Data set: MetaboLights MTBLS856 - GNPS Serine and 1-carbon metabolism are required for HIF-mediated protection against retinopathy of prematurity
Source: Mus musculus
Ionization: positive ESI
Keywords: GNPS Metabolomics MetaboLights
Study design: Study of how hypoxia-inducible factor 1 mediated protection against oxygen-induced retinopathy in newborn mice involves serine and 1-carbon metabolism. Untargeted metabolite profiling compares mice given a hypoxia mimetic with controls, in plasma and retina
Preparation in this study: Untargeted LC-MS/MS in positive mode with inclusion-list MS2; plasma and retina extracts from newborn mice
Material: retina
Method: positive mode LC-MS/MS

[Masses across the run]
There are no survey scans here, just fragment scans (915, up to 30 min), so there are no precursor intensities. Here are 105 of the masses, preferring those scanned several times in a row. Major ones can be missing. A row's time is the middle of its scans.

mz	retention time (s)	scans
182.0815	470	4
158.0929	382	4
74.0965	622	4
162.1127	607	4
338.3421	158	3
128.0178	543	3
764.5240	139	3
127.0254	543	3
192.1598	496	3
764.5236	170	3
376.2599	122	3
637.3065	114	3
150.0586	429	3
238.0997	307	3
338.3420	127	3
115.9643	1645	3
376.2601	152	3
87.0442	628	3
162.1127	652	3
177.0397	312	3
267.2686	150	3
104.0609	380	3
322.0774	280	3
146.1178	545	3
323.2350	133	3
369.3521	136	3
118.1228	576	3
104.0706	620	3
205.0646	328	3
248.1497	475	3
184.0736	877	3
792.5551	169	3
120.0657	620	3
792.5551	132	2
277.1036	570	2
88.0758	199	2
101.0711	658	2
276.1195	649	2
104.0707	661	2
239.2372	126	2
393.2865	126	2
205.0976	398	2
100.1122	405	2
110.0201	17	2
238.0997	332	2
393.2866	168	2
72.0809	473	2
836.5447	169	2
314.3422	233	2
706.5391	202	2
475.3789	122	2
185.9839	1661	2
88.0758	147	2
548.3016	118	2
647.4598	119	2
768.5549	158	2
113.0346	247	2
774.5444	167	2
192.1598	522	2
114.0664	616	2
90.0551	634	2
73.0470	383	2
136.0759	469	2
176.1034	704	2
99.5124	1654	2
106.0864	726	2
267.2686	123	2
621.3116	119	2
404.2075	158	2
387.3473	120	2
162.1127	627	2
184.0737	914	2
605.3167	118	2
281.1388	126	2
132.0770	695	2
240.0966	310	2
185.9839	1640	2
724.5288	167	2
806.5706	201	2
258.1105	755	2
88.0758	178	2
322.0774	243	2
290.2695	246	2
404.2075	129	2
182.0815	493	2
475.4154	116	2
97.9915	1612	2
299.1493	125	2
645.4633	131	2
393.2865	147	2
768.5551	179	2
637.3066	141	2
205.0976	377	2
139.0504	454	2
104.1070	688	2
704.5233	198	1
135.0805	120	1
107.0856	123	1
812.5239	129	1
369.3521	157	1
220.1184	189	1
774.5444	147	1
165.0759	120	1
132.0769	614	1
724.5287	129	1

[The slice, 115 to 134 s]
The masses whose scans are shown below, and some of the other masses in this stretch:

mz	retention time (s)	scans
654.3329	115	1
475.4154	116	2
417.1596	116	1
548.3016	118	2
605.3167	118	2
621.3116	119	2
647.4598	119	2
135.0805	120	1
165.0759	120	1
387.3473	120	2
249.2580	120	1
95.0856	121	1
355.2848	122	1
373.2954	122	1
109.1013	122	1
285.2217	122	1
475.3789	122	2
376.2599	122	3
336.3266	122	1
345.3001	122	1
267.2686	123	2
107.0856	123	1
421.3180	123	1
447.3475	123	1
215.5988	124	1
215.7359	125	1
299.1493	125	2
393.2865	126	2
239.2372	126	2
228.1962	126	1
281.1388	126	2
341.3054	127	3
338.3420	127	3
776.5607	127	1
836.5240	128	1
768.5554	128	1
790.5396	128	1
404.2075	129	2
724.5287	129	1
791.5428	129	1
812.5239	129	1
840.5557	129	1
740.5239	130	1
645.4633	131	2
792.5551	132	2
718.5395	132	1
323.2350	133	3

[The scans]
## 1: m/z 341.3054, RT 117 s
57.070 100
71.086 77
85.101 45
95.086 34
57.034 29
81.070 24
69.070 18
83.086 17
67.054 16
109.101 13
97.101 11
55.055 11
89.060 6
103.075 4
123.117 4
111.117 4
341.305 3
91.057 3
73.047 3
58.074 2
Lipid MG 18:0 (C21H42O4, [M+H-H2O]+); chains and positions are not fixed. Confidence 0.92.
Peaks:
  341.305 = C21H41O3+ (precursor)
  109.101 = C8H13+
  103.075 = C5H11O2+
  97.101 = C7H13+
  95.086 = C7H11+
  85.101 = C6H13+
  83.086 = C6H11+
  81.070 = C6H9+
  71.086 = C5H11+
  69.070 = C5H9+
  67.054 = C5H7+
  57.070 = C4H9+
  57.034 = C3H5O+
  55.055 = C4H7+

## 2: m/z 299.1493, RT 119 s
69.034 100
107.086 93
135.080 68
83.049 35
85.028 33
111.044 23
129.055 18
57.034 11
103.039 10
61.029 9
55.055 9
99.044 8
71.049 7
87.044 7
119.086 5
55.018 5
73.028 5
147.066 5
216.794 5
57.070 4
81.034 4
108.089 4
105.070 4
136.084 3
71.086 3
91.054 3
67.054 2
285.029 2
C15H23O6+; most likely C15H22O6 as [M+H]+. No structure assigned. Confidence 0.97.
Peaks:
  147.066 = C6H11O4+
  135.080 = C9H11O+
  129.055 = C6H9O3+
  119.086 = C9H11+
  111.044 = C6H7O2+
  107.086 = C8H11+
  103.039 = C4H7O3+
  99.044 = C5H7O2+
  87.044 = C4H7O2+
  85.028 = C4H5O2+
  83.049 = C5H7O+
  73.028 = C3H5O2+
  71.049 = C4H7O+
  69.034 = C4H5O+
  61.029 = C2H5O2+
  57.070 = C4H9+
  57.034 = C3H5O+
  55.055 = C4H7+
  55.018 = C3H3O+
Possible structures for C15H22O6 [M+H]+ (probability):
  Cc1ccc(C2OCC(O)C(C(O)C(O)CO)O2)cc1C 14%
  Cc1ccc(C2OC(CO)C(O)C(C(O)CO)O2)cc1C 11%
  Cc1ccc(C2OCC(O)C(C(O)C(O)CO)O2)c(C)c1 5%
  other 70%

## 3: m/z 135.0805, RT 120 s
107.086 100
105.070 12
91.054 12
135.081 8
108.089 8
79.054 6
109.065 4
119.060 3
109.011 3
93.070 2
Composition C9H11O+; not identified further. Confidence 1.00. Class: Benzene and substituted derivatives.
Peaks:
  135.081 = C9H11O+ (precursor)
  109.065 = C7H9O+ loss of C2H2
  107.086 = C8H11+ loss of CO
  105.070 = C8H9+ loss of CH2O
  91.054 = C7H7+ loss of C2H4O
  79.054 = C6H7+ loss of C3H4O

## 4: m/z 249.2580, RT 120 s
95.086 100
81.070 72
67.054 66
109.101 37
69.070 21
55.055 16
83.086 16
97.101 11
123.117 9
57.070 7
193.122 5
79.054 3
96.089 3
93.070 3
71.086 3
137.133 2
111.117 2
Composition C18H33+; not identified further. Confidence 1.00.
Peaks:
  123.117 = C9H15+
  109.101 = C8H13+
  97.101 = C7H13+
  95.086 = C7H11+
  83.086 = C6H11+
  81.070 = C6H9+
  69.070 = C5H9+
  67.054 = C5H7+
  57.070 = C4H9+
  55.055 = C4H7+

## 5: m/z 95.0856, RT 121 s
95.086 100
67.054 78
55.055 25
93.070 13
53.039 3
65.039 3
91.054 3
Composition C7H11+; not identified further. Confidence 1.00.
Peaks:
  95.086 = C7H11+ (precursor)
  67.054 = C5H7+ loss of C2H4
  55.055 = C4H7+ loss of C3H4
  53.039 = C4H5+ loss of C3H6

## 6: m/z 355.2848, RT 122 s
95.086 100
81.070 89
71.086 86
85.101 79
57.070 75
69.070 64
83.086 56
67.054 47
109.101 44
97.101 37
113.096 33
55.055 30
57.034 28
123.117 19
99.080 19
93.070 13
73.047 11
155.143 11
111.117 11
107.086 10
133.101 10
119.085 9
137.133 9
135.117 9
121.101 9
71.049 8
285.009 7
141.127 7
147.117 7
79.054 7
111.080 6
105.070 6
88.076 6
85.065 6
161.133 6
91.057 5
Composition C21H39O4+; not identified further. Confidence 1.00.
Peaks:
  161.133 = C12H17+
  155.143 = C10H19O+
  147.117 = C11H15+
  141.127 = C9H17O+
  137.133 = C10H17+
  135.117 = C10H15+
  133.101 = C10H13+
  123.117 = C9H15+
  121.101 = C9H13+
  119.085 = C9H11+
  113.096 = C7H13O+
  111.117 = C8H15+
  111.080 = C7H11O+
  109.101 = C8H13+
  107.086 = C8H11+
  105.070 = C8H9+
  99.080 = C6H11O+
  97.101 = C7H13+
  95.086 = C7H11+
  93.070 = C7H9+
  85.101 = C6H13+
  85.065 = C5H9O+
  83.086 = C6H11+
  81.070 = C6H9+
  79.054 = C6H7+
  71.086 = C5H11+
  71.049 = C4H7O+
  69.070 = C5H9+
  67.054 = C5H7+
  57.070 = C4H9+
  57.034 = C3H5O+
  55.055 = C4H7+

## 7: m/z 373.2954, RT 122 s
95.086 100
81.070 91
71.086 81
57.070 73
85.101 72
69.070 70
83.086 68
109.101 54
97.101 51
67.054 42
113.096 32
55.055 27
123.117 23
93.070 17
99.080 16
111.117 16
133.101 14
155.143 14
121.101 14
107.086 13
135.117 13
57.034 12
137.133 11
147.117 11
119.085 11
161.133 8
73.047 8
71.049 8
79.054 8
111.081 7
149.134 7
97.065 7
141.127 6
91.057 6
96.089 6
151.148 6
C21H41O5+; most likely C21H40O5 as [M+H]+. No structure assigned. Confidence 0.96.
Peaks:
  161.133 = C12H17+
  155.143 = C10H19O+
  151.148 = C11H19+
  147.117 = C11H15+
  141.127 = C9H17O+
  137.133 = C10H17+
  135.117 = C10H15+
  133.101 = C10H13+
  123.117 = C9H15+
  121.101 = C9H13+
  119.085 = C9H11+
  113.096 = C7H13O+
  111.117 = C8H15+
  111.081 = C7H11O+
  109.101 = C8H13+
  107.086 = C8H11+
  99.080 = C6H11O+
  97.101 = C7H13+
  97.065 = C6H9O+
  95.086 = C7H11+
  93.070 = C7H9+
  85.101 = C6H13+
  83.086 = C6H11+
  81.070 = C6H9+
  79.054 = C6H7+
  71.086 = C5H11+
  71.049 = C4H7O+
  69.070 = C5H9+
  67.054 = C5H7+
  57.070 = C4H9+
  57.034 = C3H5O+
  55.055 = C4H7+

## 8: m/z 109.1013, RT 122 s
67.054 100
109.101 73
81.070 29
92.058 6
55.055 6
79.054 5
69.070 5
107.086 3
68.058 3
Composition C8H13+; not identified further. Possibly formed in the source. Confidence 1.00.
Peaks:
  109.101 = C8H13+ (precursor)
  81.070 = C6H9+ loss of C2H4
  79.054 = C6H7+ loss of C2H6
  69.070 = C5H9+ loss of C3H4
  67.054 = C5H7+ loss of C3H6
  55.055 = C4H7+ loss of C4H6

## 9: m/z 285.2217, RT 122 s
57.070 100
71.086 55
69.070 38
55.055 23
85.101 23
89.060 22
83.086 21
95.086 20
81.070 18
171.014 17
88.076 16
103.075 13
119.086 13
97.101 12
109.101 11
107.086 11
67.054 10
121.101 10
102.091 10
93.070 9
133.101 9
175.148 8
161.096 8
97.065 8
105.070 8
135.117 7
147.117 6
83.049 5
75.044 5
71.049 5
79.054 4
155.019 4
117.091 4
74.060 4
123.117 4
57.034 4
Composition C20H29O+; not identified further. Confidence 1.00.
Peaks:
  175.148 = C13H19+
  161.096 = C11H13O+
  147.117 = C11H15+
  135.117 = C10H15+
  133.101 = C10H13+
  121.101 = C9H13+
  119.086 = C9H11+
  109.101 = C8H13+
  107.086 = C8H11+
  105.070 = C8H9+
  97.101 = C7H13+
  97.065 = C6H9O+
  95.086 = C7H11+
  93.070 = C7H9+
  85.101 = C6H13+
  83.086 = C6H11+
  83.049 = C5H7O+
  81.070 = C6H9+
  79.054 = C6H7+
  71.086 = C5H11+
  71.049 = C4H7O+
  69.070 = C5H9+
  67.054 = C5H7+
  57.070 = C4H9+
  55.055 = C4H7+

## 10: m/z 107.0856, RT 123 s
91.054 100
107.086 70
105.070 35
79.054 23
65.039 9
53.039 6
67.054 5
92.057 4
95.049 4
Composition C8H11+; not identified further. Confidence 1.00.
Peaks:
  107.086 = C8H11+ (precursor)
  91.054 = C7H7+ loss of CH4
  79.054 = C6H7+ loss of C2H4
  67.054 = C5H7+ loss of C3H4
  65.039 = C5H5+ loss of C3H6
  53.039 = C4H5+ loss of C4H6

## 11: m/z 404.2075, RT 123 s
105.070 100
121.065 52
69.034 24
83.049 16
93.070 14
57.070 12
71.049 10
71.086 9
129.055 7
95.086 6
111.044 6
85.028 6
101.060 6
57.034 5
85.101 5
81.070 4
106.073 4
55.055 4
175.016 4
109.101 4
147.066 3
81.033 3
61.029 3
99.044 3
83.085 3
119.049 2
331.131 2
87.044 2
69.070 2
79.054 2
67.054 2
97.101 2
C22H30NO6+; most likely C22H26O6 as [M+NH4]+. No structure assigned. Confidence 0.94.
Peaks:
  129.055 = C6H9O3+
  121.065 = C8H9O+
  111.044 = C6H7O2+
  105.070 = C8H9+
  101.060 = C5H9O2+
  95.086 = C7H11+
  93.070 = C7H9+
  85.101 = C6H13+
  85.028 = C4H5O2+
  83.049 = C5H7O+
  81.070 = C6H9+
  71.086 = C5H11+
  71.049 = C4H7O+
  69.034 = C4H5O+
  57.070 = C4H9+
  57.034 = C3H5O+
Possible structures for C22H26O6 [M+NH4]+ (probability):
  Cc1ccc(C2OC3COC(c4ccc(C)cc4)OC3C(C(O)CO)O2)cc1 47%
  Cc1ccc(C2OCC(C(O)C(O)C3COC(c4ccc(C)cc4)O3)O2)cc1 9%
  Cc1ccccc1C1OC2COC(c3ccccc3C)OC2C(C(O)CO)O1 4%
  Cc1ccc(C2OCC(C3OC(c4ccc(C)cc4)OC3C(O)CO)O2)cc1 3%
  other 37%

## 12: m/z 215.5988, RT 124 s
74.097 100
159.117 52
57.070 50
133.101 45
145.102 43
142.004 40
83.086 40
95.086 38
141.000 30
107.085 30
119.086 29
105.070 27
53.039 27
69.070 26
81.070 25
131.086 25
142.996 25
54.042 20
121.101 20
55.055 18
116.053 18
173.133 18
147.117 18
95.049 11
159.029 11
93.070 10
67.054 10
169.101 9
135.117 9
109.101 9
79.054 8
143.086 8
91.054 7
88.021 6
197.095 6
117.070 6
Unassigned.

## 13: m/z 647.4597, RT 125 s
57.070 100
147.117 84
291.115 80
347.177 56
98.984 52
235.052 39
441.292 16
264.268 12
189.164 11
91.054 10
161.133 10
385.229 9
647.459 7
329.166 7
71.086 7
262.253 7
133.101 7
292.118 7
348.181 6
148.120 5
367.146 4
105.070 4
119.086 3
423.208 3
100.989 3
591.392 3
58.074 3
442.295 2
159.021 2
C42H64O3P+; most likely C42H63O3P as [M+H]+. No structure assigned. Confidence 0.94.
Peaks:
  647.459 = C42H64O3P+ (precursor)
  367.146 = C22H24O3P+
  347.177 = C20H28O3P+
  291.115 = C16H20O3P+
  235.052 = C12H12O3P+
  189.164 = C14H21+
  161.133 = C12H17+
  147.117 = C11H15+
  133.101 = C10H13+
  105.070 = C8H9+
  91.054 = C7H7+
  71.086 = C5H11+
  57.070 = C4H9+

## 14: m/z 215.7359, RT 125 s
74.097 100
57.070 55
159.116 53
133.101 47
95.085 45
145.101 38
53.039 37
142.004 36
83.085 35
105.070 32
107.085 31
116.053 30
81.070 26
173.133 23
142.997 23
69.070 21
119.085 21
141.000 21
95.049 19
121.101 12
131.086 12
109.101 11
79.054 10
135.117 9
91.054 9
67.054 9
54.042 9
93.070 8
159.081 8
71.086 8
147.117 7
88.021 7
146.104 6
Unassigned.

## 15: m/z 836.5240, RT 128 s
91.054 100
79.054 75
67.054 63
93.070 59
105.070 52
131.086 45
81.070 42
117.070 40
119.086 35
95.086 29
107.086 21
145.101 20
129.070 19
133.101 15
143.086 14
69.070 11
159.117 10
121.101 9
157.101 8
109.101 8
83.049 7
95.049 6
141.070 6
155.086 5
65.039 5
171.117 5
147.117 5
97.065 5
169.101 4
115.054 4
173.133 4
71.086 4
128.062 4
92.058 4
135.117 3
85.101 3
Composition C49H75NO8P+; not identified further. Confidence 0.95.
Peaks:
  173.133 = C13H17+
  171.117 = C13H15+
  169.101 = C13H13+
  159.117 = C12H15+
  157.101 = C12H13+
  155.086 = C12H11+
  147.117 = C11H15+
  145.101 = C11H13+
  143.086 = C11H11+
  141.070 = C11H9+
  133.101 = C10H13+
  131.086 = C10H11+
  129.070 = C10H9+
  121.101 = C9H13+
  119.086 = C9H11+
  117.070 = C9H9+
  115.054 = C9H7+
  109.101 = C8H13+
  107.086 = C8H11+
  105.070 = C8H9+
  97.065 = C6H9O+
  95.086 = C7H11+
  95.049 = C6H7O+
  93.070 = C7H9+
  91.054 = C7H7+
  83.049 = C5H7O+
  81.070 = C6H9+
  79.054 = C6H7+
  71.086 = C5H11+
  69.070 = C5H9+
  67.054 = C5H7+
  65.039 = C5H5+

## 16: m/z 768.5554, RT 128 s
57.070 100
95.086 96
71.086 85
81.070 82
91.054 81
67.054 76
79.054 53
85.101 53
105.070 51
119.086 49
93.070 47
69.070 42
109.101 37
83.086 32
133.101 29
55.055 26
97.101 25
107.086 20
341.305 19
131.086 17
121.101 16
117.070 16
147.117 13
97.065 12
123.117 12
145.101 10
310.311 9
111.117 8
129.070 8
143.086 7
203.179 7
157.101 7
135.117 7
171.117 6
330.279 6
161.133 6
Composition C43H79NO8P+; not identified further. Confidence 0.97.
Peaks:
  341.305 = C21H41O3+
  330.279 = C22H36NO+
  310.311 = C20H40NO+
  203.179 = C15H23+
  171.117 = C13H15+
  161.133 = C12H17+
  157.101 = C12H13+
  147.117 = C11H15+
  145.101 = C11H13+
  143.086 = C11H11+
  135.117 = C10H15+
  133.101 = C10H13+
  131.086 = C10H11+
  129.070 = C10H9+
  123.117 = C9H15+
  121.101 = C9H13+
  119.086 = C9H11+
  117.070 = C9H9+
  111.117 = C8H15+
  109.101 = C8H13+
  107.086 = C8H11+
  105.070 = C8H9+
  97.101 = C7H13+
  97.065 = C6H9O+
  95.086 = C7H11+
  93.070 = C7H9+
  91.054 = C7H7+
  85.101 = C6H13+
  83.086 = C6H11+
  81.070 = C6H9+
  79.054 = C6H7+
  71.086 = C5H11+
  69.070 = C5H9+
  67.054 = C5H7+
  57.070 = C4H9+
  55.055 = C4H7+

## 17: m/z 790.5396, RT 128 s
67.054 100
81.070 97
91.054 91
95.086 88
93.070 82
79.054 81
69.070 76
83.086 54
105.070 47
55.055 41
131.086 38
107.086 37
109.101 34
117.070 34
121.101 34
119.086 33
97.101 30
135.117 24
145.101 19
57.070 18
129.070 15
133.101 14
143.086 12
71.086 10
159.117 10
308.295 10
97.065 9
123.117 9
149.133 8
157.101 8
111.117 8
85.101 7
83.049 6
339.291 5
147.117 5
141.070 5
Probably PE 38:4, C43H78NO8P, as [M+Na]+. This ion alone may not settle the call. Confidence 0.79.
Peaks:
  308.295 = C20H38NO+
  159.117 = C12H15+
  157.101 = C12H13+
  149.133 = C11H17+
  147.117 = C11H15+
  145.101 = C11H13+
  143.086 = C11H11+
  141.070 = C11H9+
  135.117 = C10H15+
  133.101 = C10H13+
  131.086 = C10H11+
  129.070 = C10H9+
  123.117 = C9H15+
  121.101 = C9H13+
  119.086 = C9H11+
  117.070 = C9H9+
  111.117 = C8H15+
  109.101 = C8H13+
  107.086 = C8H11+
  105.070 = C8H9+
  97.101 = C7H13+
  97.065 = C6H9O+
  95.086 = C7H11+
  93.070 = C7H9+
  91.054 = C7H7+
  85.101 = C6H13+
  83.086 = C6H11+
  83.049 = C5H7O+
  81.070 = C6H9+
  79.054 = C6H7+
  71.086 = C5H11+
  69.070 = C5H9+
  67.054 = C5H7+
  57.070 = C4H9+
  55.055 = C4H7+

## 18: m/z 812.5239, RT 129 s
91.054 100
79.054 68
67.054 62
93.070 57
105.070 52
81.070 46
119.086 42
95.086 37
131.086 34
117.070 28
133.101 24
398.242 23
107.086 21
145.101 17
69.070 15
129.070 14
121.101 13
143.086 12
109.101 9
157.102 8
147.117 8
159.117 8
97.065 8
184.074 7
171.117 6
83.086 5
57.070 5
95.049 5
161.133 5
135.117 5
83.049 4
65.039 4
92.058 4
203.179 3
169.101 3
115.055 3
Elutes with scan 17, and together they fit one molecule, C43H78NO8P, as [M+Na]+ there and [M+2Na-H]+ here. From this scan alone: Composition C47H75NO8P+; not identified further. Confidence 1.00. Class: Glycerophospholipids.
Peaks:
  184.074 = C5H15NO4P+
  171.117 = C13H15+
  161.133 = C12H17+
  159.117 = C12H15+
  157.102 = C12H13+
  147.117 = C11H15+
  145.101 = C11H13+
  143.086 = C11H11+
  135.117 = C10H15+
  133.101 = C10H13+
  131.086 = C10H11+
  129.070 = C10H9+
  121.101 = C9H13+
  119.086 = C9H11+
  117.070 = C9H9+
  109.101 = C8H13+
  107.086 = C8H11+
  105.070 = C8H9+
  97.065 = C6H9O+
  95.086 = C7H11+
  95.049 = C6H7O+
  93.070 = C7H9+
  91.054 = C7H7+
  83.086 = C6H11+
  83.049 = C5H7O+
  81.070 = C6H9+
  79.054 = C6H7+
  69.070 = C5H9+
  67.054 = C5H7+
  65.039 = C5H5+
  57.070 = C4H9+

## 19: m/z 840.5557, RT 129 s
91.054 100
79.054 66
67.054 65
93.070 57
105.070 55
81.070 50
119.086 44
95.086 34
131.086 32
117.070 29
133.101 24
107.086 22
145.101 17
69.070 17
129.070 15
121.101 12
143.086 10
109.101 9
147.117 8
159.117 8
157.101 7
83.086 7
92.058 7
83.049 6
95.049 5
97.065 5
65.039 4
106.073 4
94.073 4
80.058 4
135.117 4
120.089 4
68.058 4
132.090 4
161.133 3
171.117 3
Composition C49H79NO8P+; not identified further. Confidence 1.00.
Peaks:
  159.117 = C12H15+
  157.101 = C12H13+
  147.117 = C11H15+
  145.101 = C11H13+
  143.086 = C11H11+
  135.117 = C10H15+
  133.101 = C10H13+
  131.086 = C10H11+
  129.070 = C10H9+
  121.101 = C9H13+
  119.086 = C9H11+
  117.070 = C9H9+
  109.101 = C8H13+
  107.086 = C8H11+
  105.070 = C8H9+
  97.065 = C6H9O+
  95.086 = C7H11+
  95.049 = C6H7O+
  93.070 = C7H9+
  91.054 = C7H7+
  83.086 = C6H11+
  83.049 = C5H7O+
  81.070 = C6H9+
  79.054 = C6H7+
  69.070 = C5H9+
  67.054 = C5H7+
  65.039 = C5H5+

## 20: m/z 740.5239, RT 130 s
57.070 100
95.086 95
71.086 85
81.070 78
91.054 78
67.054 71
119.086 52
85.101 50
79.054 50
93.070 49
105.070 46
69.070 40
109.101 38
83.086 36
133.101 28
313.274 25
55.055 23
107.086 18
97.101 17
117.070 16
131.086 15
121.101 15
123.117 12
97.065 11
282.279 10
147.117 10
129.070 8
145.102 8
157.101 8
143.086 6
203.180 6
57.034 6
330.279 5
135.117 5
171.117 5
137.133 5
Composition C41H75NO8P+; not identified further. Confidence 1.00.
Peaks:
  330.279 = C22H36NO+
  313.274 = C19H37O3+
  282.279 = C18H36NO+
  203.180 = C15H23+
  171.117 = C13H15+
  157.101 = C12H13+
  147.117 = C11H15+
  145.102 = C11H13+
  143.086 = C11H11+
  137.133 = C10H17+
  135.117 = C10H15+
  133.101 = C10H13+
  131.086 = C10H11+
  129.070 = C10H9+
  123.117 = C9H15+
  121.101 = C9H13+
  119.086 = C9H11+
  117.070 = C9H9+
  109.101 = C8H13+
  107.086 = C8H11+
  105.070 = C8H9+
  97.101 = C7H13+
  97.065 = C6H9O+
  95.086 = C7H11+
  93.070 = C7H9+
  91.054 = C7H7+
  85.101 = C6H13+
  83.086 = C6H11+
  81.070 = C6H9+
  79.054 = C6H7+
  71.086 = C5H11+
  69.070 = C5H9+
  67.054 = C5H7+
  57.070 = C4H9+
  57.034 = C3H5O+
  55.055 = C4H7+

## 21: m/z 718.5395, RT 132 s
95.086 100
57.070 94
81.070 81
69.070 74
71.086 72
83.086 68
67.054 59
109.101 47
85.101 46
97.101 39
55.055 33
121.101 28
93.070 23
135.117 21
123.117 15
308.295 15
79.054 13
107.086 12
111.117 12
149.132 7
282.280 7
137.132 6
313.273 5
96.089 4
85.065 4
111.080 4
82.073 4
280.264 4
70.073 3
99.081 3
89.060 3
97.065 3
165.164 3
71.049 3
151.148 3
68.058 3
Lipid PE 34:1 (C39H76NO8P, [M+H]+); chains and positions are not fixed. Confidence 0.95.
Peaks:
  313.273 = C19H37O3+
  308.295 = C20H38NO+
  282.280 = C18H36NO+
  149.132 = C11H17+
  137.132 = C10H17+
  135.117 = C10H15+
  123.117 = C9H15+
  121.101 = C9H13+
  111.117 = C8H15+
  109.101 = C8H13+
  107.086 = C8H11+
  97.101 = C7H13+
  95.086 = C7H11+
  93.070 = C7H9+
  85.101 = C6H13+
  85.065 = C5H9O+
  83.086 = C6H11+
  81.070 = C6H9+
  79.054 = C6H7+
  71.086 = C5H11+
  69.070 = C5H9+
  67.054 = C5H7+
  57.070 = C4H9+
  55.055 = C4H7+

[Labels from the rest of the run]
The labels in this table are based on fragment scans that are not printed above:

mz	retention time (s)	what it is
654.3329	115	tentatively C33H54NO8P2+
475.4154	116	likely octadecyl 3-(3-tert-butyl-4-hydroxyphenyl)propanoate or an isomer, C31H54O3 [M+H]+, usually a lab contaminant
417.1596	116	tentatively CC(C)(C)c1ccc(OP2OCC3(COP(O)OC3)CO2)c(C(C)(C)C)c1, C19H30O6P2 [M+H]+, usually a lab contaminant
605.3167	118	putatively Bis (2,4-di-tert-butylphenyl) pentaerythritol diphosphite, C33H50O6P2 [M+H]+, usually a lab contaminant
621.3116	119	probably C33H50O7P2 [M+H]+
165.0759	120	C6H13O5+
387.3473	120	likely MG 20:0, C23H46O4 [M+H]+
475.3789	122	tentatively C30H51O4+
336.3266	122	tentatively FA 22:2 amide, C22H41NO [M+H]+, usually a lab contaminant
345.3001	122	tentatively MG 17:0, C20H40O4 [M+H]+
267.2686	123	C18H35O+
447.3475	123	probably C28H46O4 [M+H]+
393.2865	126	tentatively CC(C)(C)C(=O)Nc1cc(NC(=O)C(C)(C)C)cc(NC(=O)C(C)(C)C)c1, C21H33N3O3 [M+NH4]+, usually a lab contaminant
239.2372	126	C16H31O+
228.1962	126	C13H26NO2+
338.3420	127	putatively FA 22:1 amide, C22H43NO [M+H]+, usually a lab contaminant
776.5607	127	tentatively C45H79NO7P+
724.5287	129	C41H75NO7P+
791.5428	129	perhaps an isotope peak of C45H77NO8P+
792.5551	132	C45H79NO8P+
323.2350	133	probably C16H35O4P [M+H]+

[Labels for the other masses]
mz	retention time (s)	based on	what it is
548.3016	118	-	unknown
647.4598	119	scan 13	probably C42H63O3P [M+H]+
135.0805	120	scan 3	C9H11O+
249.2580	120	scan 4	C18H33+
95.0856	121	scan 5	C7H11+
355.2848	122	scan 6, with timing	probably [M+H-H2O]+ of the molecule that gives 373.2954 (C21H40O5)
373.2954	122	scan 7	probably C21H40O5 [M+H]+
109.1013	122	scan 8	C8H13+
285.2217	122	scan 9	C20H29O+
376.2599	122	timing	probably [M+H]+ of the molecule that gives 393.2865 (C21H33N3O3), usually a lab contaminant
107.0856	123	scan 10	C8H11+
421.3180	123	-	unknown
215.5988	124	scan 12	unknown
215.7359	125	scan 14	unknown
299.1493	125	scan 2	probably C15H22O6 [M+H]+
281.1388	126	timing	probably [M+H-H2O]+ of the molecule that gives 299.1493 (C15H22O6)
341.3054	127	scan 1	MG 18:0, C21H42O4 [M+H-H2O]+
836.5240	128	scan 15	C49H75NO8P+
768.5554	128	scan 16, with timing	probably [M+H]+ of the molecule that gives 790.5396 (likely PE 38:4)
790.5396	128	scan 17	likely PE 38:4, C43H78NO8P [M+Na]+
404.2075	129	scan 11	probably C22H26O6 [M+NH4]+
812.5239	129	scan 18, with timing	C47H75NO8P+, though it may just be [M+2Na-H]+ of the molecule that gives 790.5396 (likely PE 38:4)
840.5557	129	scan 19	C49H79NO8P+
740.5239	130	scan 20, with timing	C41H75NO8P+, though it may just be [M+Na]+ of the molecule that gives 718.5395 (PE 34:1)
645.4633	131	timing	probably [2M+H]+ of the molecule that gives 323.2350 (C16H35O4P)
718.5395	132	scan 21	PE 34:1, C39H76NO8P [M+H]+

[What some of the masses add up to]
- At 122 s, 2 masses probably come from one molecule, C21H40O5: 373.2954 [M+H]+ and 355.2848 [M+H-H2O]+.
- At 125 s, 2 masses probably come from one molecule, C15H22O6: 299.1493 [M+H]+ and 281.1388 [M+H-H2O]+.
- At 126 s, 2 masses probably come from one molecule, tentatively CC(C)(C)C(=O)Nc1cc(NC(=O)C(C)(C)C)cc(NC(=O)C(C)(C)C)c1 (C21H33N3O3), usually a lab contaminant: 393.2865 [M+NH4]+ and 376.2599 [M+H]+.
- At 128 s, 2 masses probably come from one molecule, likely PE 38:4 (C43H78NO8P): 790.5396 [M+Na]+ and 768.5554 [M+H]+.
- At 133 s, 2 masses probably come from one molecule, C16H35O4P: 323.2350 [M+H]+ and 645.4633 [2M+H]+.